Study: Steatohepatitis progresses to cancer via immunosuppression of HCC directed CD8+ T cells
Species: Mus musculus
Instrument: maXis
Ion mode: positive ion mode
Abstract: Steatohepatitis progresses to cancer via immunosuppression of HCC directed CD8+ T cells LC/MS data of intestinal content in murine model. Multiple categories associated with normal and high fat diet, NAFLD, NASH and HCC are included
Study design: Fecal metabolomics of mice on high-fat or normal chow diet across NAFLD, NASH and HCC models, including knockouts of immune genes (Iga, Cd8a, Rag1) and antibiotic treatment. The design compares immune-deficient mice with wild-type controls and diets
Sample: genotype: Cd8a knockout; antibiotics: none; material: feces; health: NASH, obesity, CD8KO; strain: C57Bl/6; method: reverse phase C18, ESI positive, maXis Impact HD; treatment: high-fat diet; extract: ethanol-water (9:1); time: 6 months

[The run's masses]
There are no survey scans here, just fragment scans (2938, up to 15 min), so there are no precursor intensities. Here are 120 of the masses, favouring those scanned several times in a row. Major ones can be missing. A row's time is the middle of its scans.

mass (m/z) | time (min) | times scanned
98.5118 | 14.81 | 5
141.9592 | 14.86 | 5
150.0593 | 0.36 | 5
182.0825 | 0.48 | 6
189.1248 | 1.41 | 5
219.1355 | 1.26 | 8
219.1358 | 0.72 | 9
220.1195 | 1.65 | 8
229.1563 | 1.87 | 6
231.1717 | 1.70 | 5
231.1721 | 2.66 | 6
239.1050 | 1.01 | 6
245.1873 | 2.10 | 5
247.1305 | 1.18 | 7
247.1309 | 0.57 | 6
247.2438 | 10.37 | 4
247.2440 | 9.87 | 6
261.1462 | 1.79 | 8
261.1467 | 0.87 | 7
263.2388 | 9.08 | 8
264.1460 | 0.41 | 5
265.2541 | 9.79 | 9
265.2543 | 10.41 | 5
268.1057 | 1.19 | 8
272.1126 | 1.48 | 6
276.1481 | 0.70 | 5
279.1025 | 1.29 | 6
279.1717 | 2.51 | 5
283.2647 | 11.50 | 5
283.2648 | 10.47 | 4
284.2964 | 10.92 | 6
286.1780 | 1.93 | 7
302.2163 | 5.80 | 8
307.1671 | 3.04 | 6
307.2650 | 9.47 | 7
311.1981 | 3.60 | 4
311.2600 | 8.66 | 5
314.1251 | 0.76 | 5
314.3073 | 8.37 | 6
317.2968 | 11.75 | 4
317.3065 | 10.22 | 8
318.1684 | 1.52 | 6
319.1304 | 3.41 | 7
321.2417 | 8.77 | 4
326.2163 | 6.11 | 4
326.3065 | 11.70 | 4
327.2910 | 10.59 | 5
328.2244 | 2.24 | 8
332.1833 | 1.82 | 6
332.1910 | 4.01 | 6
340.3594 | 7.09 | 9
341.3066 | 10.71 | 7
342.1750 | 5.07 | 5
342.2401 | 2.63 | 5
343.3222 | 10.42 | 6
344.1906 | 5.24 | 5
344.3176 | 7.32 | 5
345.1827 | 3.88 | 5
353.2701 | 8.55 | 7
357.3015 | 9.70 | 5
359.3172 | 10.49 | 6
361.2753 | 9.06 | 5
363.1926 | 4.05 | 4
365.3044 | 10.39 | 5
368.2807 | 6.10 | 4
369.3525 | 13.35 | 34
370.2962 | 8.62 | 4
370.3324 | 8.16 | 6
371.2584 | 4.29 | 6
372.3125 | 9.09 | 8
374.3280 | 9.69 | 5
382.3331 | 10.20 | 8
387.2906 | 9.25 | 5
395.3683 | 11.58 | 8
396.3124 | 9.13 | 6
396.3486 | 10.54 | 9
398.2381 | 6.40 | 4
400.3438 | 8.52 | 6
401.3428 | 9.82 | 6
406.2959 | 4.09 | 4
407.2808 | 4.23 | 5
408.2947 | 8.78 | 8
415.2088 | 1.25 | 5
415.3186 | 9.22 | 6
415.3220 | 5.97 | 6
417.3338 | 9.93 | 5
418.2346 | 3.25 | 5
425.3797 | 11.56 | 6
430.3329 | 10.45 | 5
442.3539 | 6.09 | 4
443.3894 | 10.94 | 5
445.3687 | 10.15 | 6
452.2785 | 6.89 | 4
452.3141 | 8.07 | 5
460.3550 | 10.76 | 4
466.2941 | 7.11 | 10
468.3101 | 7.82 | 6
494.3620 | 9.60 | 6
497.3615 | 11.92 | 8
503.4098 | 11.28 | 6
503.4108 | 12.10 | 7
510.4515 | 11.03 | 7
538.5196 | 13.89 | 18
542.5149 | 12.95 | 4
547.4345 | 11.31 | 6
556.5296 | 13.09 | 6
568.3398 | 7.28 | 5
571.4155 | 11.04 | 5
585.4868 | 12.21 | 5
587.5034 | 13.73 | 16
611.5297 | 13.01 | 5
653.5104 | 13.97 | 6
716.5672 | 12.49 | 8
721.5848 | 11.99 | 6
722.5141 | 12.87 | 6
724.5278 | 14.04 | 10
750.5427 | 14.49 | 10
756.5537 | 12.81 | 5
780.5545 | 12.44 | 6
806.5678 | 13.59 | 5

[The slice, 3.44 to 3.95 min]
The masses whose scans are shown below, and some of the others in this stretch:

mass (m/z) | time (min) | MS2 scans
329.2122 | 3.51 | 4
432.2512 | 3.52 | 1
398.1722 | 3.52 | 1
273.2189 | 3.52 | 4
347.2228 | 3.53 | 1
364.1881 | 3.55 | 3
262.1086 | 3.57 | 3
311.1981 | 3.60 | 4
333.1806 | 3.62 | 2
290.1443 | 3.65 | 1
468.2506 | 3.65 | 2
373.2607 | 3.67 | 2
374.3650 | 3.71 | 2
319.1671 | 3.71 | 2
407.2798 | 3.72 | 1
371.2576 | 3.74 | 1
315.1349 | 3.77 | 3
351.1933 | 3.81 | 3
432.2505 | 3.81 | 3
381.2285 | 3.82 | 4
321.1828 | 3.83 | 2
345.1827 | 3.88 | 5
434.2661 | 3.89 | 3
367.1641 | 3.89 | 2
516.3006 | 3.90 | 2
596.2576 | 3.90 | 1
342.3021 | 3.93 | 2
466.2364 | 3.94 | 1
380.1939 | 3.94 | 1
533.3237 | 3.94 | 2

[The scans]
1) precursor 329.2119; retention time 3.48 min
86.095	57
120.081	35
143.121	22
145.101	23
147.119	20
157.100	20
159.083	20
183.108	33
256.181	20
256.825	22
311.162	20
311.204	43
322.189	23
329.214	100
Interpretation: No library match. Formula: undetermined. Low-mass fragments fit 145.101 C11H13+, 120.081 C8H10N+. Commonly read as 120.081 (phenylalanine immonium), though other structures fit.

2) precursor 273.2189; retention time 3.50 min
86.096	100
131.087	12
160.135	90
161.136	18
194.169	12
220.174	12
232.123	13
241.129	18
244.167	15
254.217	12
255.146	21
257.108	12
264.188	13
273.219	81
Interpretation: Ion C14H29N2O3+, likely [M+H]+ of C14H28N2O3; structure open. Likely class: Carboxylic acids and derivatives.
Annotated peaks: 273.219 = precursor; 160.135 = C8H18NO2+; 86.096 = C5H12N+

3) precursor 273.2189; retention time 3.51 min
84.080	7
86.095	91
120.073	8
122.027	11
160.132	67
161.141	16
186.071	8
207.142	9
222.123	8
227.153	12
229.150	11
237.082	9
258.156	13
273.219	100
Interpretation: Ion formula C14H29N2O3+; adduct and structure open. A better scan would help confirm this.

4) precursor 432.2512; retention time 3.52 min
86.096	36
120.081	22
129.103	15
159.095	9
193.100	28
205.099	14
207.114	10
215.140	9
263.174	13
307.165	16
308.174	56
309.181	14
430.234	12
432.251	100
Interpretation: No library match. Candidate ion formulas, none certain: C23H34N3O5+, score 0.17. Low-mass fragments fit 120.081 C8H10N+, 86.096 C5H12N+. Commonly read as 120.081 (phenylalanine immonium), 86.096 (leucine or isoleucine immonium), though other structures fit.

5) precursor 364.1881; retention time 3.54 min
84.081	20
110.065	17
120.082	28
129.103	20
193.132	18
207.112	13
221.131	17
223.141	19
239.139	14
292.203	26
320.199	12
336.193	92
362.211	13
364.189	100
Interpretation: Tentative composition C18H26N3O5+. A better scan would help confirm this.
Annotated peaks: 364.189 = precursor; 336.193 = C17H26N3O4+ (CO lost); 320.199 = C17H26N3O3+ (CO2 lost); 292.203 = C16H26N3O2+ (C2O3 lost); 239.139 = C12H19N2O3+; 207.112 = C11H15N2O2+; 129.103 = C6H13N2O+; 120.082 = C8H10N+; 84.081 = C5H10N+

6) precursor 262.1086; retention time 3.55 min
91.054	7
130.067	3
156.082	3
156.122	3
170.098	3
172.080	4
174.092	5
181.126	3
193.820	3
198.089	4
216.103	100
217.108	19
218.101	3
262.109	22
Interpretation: Ion C14H16NO4+, likely [M+H]+ of C14H15NO4; structure open.
Annotated peaks: 262.109 = precursor; 216.103 = C13H14NO2+ (CH2O2 lost); 174.092 = C11H12NO+ (C3H4O3 lost); 91.054 = C7H7+

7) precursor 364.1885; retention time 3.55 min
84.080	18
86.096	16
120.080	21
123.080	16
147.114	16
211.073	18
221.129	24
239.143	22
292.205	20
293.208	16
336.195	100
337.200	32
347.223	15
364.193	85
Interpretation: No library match. Formula: undetermined. Neutral losses: CO to 336.195. Low-mass fragments fit 86.096 C5H12N+, 84.080 C5H10N+. Commonly read as 86.096 (leucine or isoleucine immonium), 84.080 (lysine or pipecolate immonium), though other structures fit.

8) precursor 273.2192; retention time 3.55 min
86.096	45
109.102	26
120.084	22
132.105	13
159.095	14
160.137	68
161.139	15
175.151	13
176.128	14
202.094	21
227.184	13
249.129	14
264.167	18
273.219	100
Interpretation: Ion formula C14H29N2O3+; adduct and structure open. A better scan would help confirm this. Much of the strong signal is not assigned to this ion.

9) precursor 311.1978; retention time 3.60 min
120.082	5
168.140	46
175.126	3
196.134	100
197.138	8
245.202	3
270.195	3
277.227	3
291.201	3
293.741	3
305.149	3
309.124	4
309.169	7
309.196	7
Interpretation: Ion C16H27N2O4+, likely [M+H]+ of C16H26N2O4; structure open.
Structure candidates for C16H26N2O4 [M+H]+, most likely first: CC(C)(C)CC(=O)N1CCCC1C(=O)N1CCC(C(=O)O)C1 (13%); CCCCCC(=O)N1CCCC1C(=O)N1CCCC1C(=O)O (in silico) (6%); something else (81%)
Annotated peaks: 196.134 = C11H18NO2+; 168.140 = C10H18NO+; 120.082 = C8H10N+

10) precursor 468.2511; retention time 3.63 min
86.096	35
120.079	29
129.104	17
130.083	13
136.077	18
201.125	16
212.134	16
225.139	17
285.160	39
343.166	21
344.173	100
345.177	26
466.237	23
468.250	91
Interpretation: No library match. Formula: undetermined. Low-mass fragments fit 136.077 C8H10NO+, 129.104 C6H13N2O+, 86.096 C5H12N+. Commonly read as 136.077 (tyrosine immonium), 86.096 (leucine or isoleucine immonium), though other structures fit.

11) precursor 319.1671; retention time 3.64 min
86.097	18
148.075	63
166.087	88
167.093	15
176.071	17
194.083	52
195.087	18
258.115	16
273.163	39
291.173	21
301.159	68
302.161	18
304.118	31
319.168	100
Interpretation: Ion formula C17H23N2O4+; adduct and structure open. A better scan would help confirm this.

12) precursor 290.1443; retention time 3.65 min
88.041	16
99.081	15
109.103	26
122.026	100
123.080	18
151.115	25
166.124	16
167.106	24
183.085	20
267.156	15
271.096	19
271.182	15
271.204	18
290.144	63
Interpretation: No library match. Formula: undetermined. Low-mass fragments fit 166.124 C10H16NO+.

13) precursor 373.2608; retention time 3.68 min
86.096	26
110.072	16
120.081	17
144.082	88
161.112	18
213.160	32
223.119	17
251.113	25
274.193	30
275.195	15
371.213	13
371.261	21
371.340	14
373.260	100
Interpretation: Ion C21H33N4O2+, likely [M+H]+ of C21H32N4O2; structure open. Likely class: Carboxylic acids and derivatives. A better scan would help confirm this.
Annotated peaks: 373.260 = precursor; 274.193 = C16H24N3O+ (C5H9NO lost); 223.119 = C10H15N4O2+; 213.160 = C11H21N2O2+; 144.082 = C10H10N+; 120.081 = C8H10N+; 110.072 = C5H8N3+; 86.096 = C5H12N+

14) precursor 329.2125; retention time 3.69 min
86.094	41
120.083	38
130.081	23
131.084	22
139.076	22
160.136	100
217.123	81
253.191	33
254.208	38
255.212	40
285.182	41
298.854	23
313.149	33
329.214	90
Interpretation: Tentative composition C21H29O3+. Much of the strong signal is not assigned to this ion.

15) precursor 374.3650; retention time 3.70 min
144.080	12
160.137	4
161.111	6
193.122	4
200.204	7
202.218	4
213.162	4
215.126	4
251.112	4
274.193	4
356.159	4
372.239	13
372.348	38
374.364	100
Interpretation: Tentative composition C22H48NO3+. A better scan would help confirm this.

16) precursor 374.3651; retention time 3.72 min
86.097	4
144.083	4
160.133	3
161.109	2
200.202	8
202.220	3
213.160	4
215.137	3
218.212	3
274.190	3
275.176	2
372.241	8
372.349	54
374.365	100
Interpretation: Tentative composition C22H48NO3+. A better scan would help confirm this.

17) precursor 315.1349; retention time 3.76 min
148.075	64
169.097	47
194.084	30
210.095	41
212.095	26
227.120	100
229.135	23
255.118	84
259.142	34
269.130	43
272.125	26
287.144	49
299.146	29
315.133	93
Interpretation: Ion C17H19N2O4+, likely [M+H]+ of C17H18N2O4; structure open.

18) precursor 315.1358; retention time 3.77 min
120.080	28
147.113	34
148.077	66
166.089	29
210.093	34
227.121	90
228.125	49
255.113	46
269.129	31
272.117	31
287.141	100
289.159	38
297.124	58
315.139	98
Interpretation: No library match. Formula: undetermined. Neutral losses: H2O to 297.124, CO to 287.141, CH2O2 to 269.129, C2H4O2 to 255.113. Low-mass fragments fit 120.080 C8H10N+. Commonly read as 120.080 (phenylalanine immonium), though other structures fit.

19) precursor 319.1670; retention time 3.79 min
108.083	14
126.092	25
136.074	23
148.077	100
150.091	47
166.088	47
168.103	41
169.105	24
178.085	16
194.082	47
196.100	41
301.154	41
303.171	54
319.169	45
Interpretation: Ion C17H23N2O4+, likely [M+H]+ of C17H22N2O4; structure open.
Annotated peaks: 319.169 = precursor; 301.154 = C17H21N2O3+ (H2O lost); 196.100 = C13H12N2+•; 194.082 = C10H12NO3+; 178.085 = C10H12NO2+; 168.103 = C9H14NO2+; 150.091 = C9H12NO+; 148.077 = C9H10NO+; 126.092 = C7H12NO+

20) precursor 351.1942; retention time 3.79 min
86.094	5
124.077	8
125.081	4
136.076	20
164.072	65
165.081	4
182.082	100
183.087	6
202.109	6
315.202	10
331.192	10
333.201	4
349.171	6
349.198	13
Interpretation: Ion C18H27N2O5+, likely [M+H]+ of C18H26N2O5; structure open. A better scan would help confirm this.
Annotated peaks: 202.109 = C9H16NO4+; 182.082 = C9H12NO3+; 164.072 = C9H10NO2+; 136.076 = C8H10NO+

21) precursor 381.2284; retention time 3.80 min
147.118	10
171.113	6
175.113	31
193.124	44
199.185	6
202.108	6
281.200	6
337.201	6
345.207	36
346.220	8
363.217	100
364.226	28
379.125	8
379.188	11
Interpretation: Ion formula C21H33O6+; adduct and structure open. A better scan would help confirm this.
Annotated peaks: 364.226 = C21H32O5+•; 363.217 = C21H31O5+ (H2O lost); 345.207 = C21H29O4+ (2 H2O lost); 337.201 = C19H29O5+ (C2H4O lost); 193.124 = C12H17O2+; 175.113 = C12H15O+; 147.118 = C11H15+

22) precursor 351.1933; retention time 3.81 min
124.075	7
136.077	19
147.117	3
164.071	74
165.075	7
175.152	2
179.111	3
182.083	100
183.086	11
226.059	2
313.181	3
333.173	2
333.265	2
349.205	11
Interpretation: Ion C18H27N2O5+, likely [M+H]+ of C18H26N2O5; structure open. A better scan would help confirm this.
Annotated peaks: 182.083 = C12H10N2+•; 164.071 = C9H10NO2+; 136.077 = C8H10NO+; 124.075 = C7H10NO+

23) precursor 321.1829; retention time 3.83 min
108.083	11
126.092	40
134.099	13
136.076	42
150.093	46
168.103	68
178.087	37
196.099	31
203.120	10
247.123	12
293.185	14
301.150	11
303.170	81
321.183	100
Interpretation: Ion C17H25N2O4+, likely [M+H]+ of C17H24N2O4; structure open. A better scan would help confirm this.
Annotated peaks: 321.183 = precursor; 303.170 = C17H23N2O3+ (H2O lost); 293.185 = C16H25N2O3+ (CO lost); 203.120 = C12H15N2O+; 178.087 = C10H12NO2+; 168.103 = C9H14NO2+; 150.093 = C9H12NO+; 136.076 = C8H10NO+; 126.092 = C7H12NO+

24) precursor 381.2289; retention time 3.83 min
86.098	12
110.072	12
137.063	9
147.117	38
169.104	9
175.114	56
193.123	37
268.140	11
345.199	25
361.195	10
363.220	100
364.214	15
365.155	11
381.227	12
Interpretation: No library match. Formula: undetermined. Neutral losses: H2O to 363.220. Low-mass fragments fit 147.117 C11H15+, 86.098 C5H12N+.

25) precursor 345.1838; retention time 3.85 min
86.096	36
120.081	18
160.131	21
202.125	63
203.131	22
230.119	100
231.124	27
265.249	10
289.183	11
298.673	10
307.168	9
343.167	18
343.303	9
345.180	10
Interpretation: Ion C19H25N2O4+, likely [M+H]+ of C19H24N2O4; structure open. A better scan would help confirm this.
Annotated peaks: 345.180 = precursor; 307.168 = C16H23N2O4+ (C3H2 lost); 230.119 = C14H16NO2+; 202.125 = C13H16NO+; 120.081 = C8H10N+; 86.096 = C5H12N+

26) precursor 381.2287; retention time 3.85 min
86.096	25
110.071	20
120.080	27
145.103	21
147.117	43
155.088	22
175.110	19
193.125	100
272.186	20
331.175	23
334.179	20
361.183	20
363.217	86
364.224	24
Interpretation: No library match. Formula: undetermined. Neutral losses: H2O to 363.217. Low-mass fragments fit 86.096 C5H12N+. Commonly read as 86.096 (leucine or isoleucine immonium), though other structures fit.

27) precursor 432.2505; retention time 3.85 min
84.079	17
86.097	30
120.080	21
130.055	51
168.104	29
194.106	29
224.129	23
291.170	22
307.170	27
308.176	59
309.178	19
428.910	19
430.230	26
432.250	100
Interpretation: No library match. Formula: undetermined. Low-mass fragments fit 86.097 C5H12N+. Commonly read as 86.097 (leucine or isoleucine immonium), though other structures fit.

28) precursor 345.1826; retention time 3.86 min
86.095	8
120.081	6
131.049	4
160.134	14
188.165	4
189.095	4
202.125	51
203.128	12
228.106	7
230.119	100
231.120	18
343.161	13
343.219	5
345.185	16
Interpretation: Ion C19H25N2O4+, likely [M+H]+ of C19H24N2O4; structure open.
Structure candidates for C19H24N2O4 [M+H]+, most likely first: CC(C)C(NC(=O)C=Cc1ccccc1)C(=O)N1CCCC1C(=O)O (16%); O=C(O)C1CCCN1C(=O)C1CCCN1C(=O)CCc1ccccc1 (in silico) (7%); something else (77%)
Annotated peaks: 345.185 = precursor; 230.119 = C14H16NO2+; 202.125 = C13H16NO+; 160.134 = C8H18NO2+; 131.049 = C9H7O+; 120.081 = C8H10N+

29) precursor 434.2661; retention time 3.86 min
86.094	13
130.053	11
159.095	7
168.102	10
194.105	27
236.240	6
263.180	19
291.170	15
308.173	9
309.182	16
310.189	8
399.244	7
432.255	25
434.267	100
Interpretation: Tentative composition C23H36N3O5+.
Annotated peaks: 434.267 = precursor; 310.189 = C16H26N2O4+•; 309.182 = C16H25N2O4+; 308.173 = C16H24N2O4+•; 291.170 = C16H23N2O3+; 263.180 = C20H23+; 194.105 = C10H14N2O2+•; 168.102 = C9H14NO2+; 130.053 = C8H6N2+•

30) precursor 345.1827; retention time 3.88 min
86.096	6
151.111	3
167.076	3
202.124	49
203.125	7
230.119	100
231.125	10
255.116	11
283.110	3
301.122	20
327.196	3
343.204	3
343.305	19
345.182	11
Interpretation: Tentative composition C19H25N2O4+.
Structure candidates for C19H24N2O4 [M+H]+, most likely first: CC(C)C(NC(=O)C=Cc1ccccc1)C(=O)N1CCCC1C(=O)O (16%); O=C(O)C1CCCN1C(=O)C1CCCN1C(=O)CCc1ccccc1 (in silico) (7%); something else (77%)
Annotated peaks: 345.182 = precursor; 230.119 = C14H16NO2+; 202.124 = C13H16NO+; 86.096 = C5H12N+

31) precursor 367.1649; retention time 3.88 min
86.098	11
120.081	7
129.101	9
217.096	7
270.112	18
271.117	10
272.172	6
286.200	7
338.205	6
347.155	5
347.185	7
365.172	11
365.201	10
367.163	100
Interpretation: Comes out with scan 25, and together they fit one molecule, C19H24N2O4, as [M+H]+ there and [M+Na]+ here. So this ion is probably C19H24N2NaO4+.

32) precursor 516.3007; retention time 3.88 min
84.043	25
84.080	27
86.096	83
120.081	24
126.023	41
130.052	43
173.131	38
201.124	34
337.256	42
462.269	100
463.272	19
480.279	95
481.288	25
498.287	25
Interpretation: Ion C26H46NO7S+, likely [M+H]+ of C26H45NO7S; structure open. Likely class: Steroids and steroid derivatives.
Structure candidates for C26H45NO7S [M+H]+, most likely first: CC(CCC(=O)NCCS(=O)(=O)O)C1CCC2C3(O)CCC4CC(O)CCC4(C)C3CC(O)C12C (8%); taurohyocholic acid, CC(CCC(=O)NCCS(=O)(=O)O)C1CCC2C3C(O)C(O)C4CC(O)CCC4(C)C3CCC12C (6%); Taurocholic acid, CC(CCC(=O)NCCS(=O)(=O)O)C1CCC2C3C(O)CC4CC(O)CCC4(C)C3CC(O)C12C (4%); something else (82%)
Annotated peaks: 498.287 = C26H44NO6S+ (H2O lost); 481.288 = C26H43NO5S+•; 480.279 = C26H42NO5S+ (2 H2O lost); 462.269 = C26H40NO4S+ (3 H2O lost); 126.023 = C2H8NO3S+; 120.081 = C8H10N+; 86.096 = C5H12N+; 84.080 = C5H10N+

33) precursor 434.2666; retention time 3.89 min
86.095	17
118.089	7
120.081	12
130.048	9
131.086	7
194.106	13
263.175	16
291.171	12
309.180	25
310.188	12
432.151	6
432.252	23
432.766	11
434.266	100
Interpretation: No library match. Formula: undetermined. Low-mass fragments fit 131.086 C10H11+, 120.081 C8H10N+. Commonly read as 120.081 (phenylalanine immonium), though other structures fit.

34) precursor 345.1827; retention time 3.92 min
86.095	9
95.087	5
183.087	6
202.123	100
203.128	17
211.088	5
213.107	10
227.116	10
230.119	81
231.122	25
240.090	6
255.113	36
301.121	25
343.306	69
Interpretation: Tentative composition C19H25N2O4+.
Annotated peaks: 301.121 = C16H17N2O4+ (C3H8 lost); 255.113 = C15H15N2O2+ (C4H10O2 lost); 230.119 = C14H16NO2+; 227.116 = C11H17NO4+•; 211.088 = C13H11N2O+; 202.123 = C13H16NO+

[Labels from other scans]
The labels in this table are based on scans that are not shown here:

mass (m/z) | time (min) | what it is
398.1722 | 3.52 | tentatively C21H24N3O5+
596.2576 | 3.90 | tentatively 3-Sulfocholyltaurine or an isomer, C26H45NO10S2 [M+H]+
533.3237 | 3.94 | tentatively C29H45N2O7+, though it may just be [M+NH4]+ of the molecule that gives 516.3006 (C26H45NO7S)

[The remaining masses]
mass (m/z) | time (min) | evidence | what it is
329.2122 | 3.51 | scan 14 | tentatively C21H29O3+ (the spectrum may be mixed)
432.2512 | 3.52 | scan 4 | unlabelled
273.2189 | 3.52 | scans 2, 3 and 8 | probably C14H28N2O3 [M+H]+
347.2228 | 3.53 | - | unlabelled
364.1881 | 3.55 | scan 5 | tentatively C18H26N3O5+
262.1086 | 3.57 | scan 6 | probably C14H15NO4 [M+H]+
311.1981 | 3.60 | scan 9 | probably C16H26N2O4 [M+H]+
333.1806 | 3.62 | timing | probably [M+Na]+ of the molecule that gives 311.1981 (C16H26N2O4)
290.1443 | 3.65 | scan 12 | unlabelled
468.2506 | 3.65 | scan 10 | unlabelled
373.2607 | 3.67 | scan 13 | probably C21H32N4O2 [M+H]+
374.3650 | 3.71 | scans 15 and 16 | tentatively C22H48NO3+
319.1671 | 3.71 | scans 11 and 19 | probably C17H22N2O4 [M+H]+
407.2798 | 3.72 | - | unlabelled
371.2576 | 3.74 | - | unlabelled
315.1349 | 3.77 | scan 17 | probably C17H18N2O4 [M+H]+
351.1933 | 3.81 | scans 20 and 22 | probably C18H26N2O5 [M+H]+
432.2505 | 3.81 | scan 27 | unlabelled
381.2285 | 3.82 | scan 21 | probably C21H33O6+
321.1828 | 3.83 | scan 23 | probably C17H24N2O4 [M+H]+
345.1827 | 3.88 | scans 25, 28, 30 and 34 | probably C19H24N2O4 [M+H]+
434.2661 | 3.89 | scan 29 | tentatively C23H36N3O5+
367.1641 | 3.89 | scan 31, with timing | probably [M+Na]+ of the molecule that gives 345.1827 (C19H24N2O4)
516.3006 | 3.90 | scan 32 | probably C26H45NO7S [M+H]+
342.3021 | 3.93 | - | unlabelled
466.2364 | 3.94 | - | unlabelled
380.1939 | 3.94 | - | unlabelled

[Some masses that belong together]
- At 3.60 min, 2 masses probably come from one molecule, C16H26N2O4: 311.1981 [M+H]+ and 333.1806 [M+Na]+.
- At 3.88 min, 2 masses probably come from one molecule, C19H24N2O4: 345.1827 [M+H]+ and 367.1641 [M+Na]+.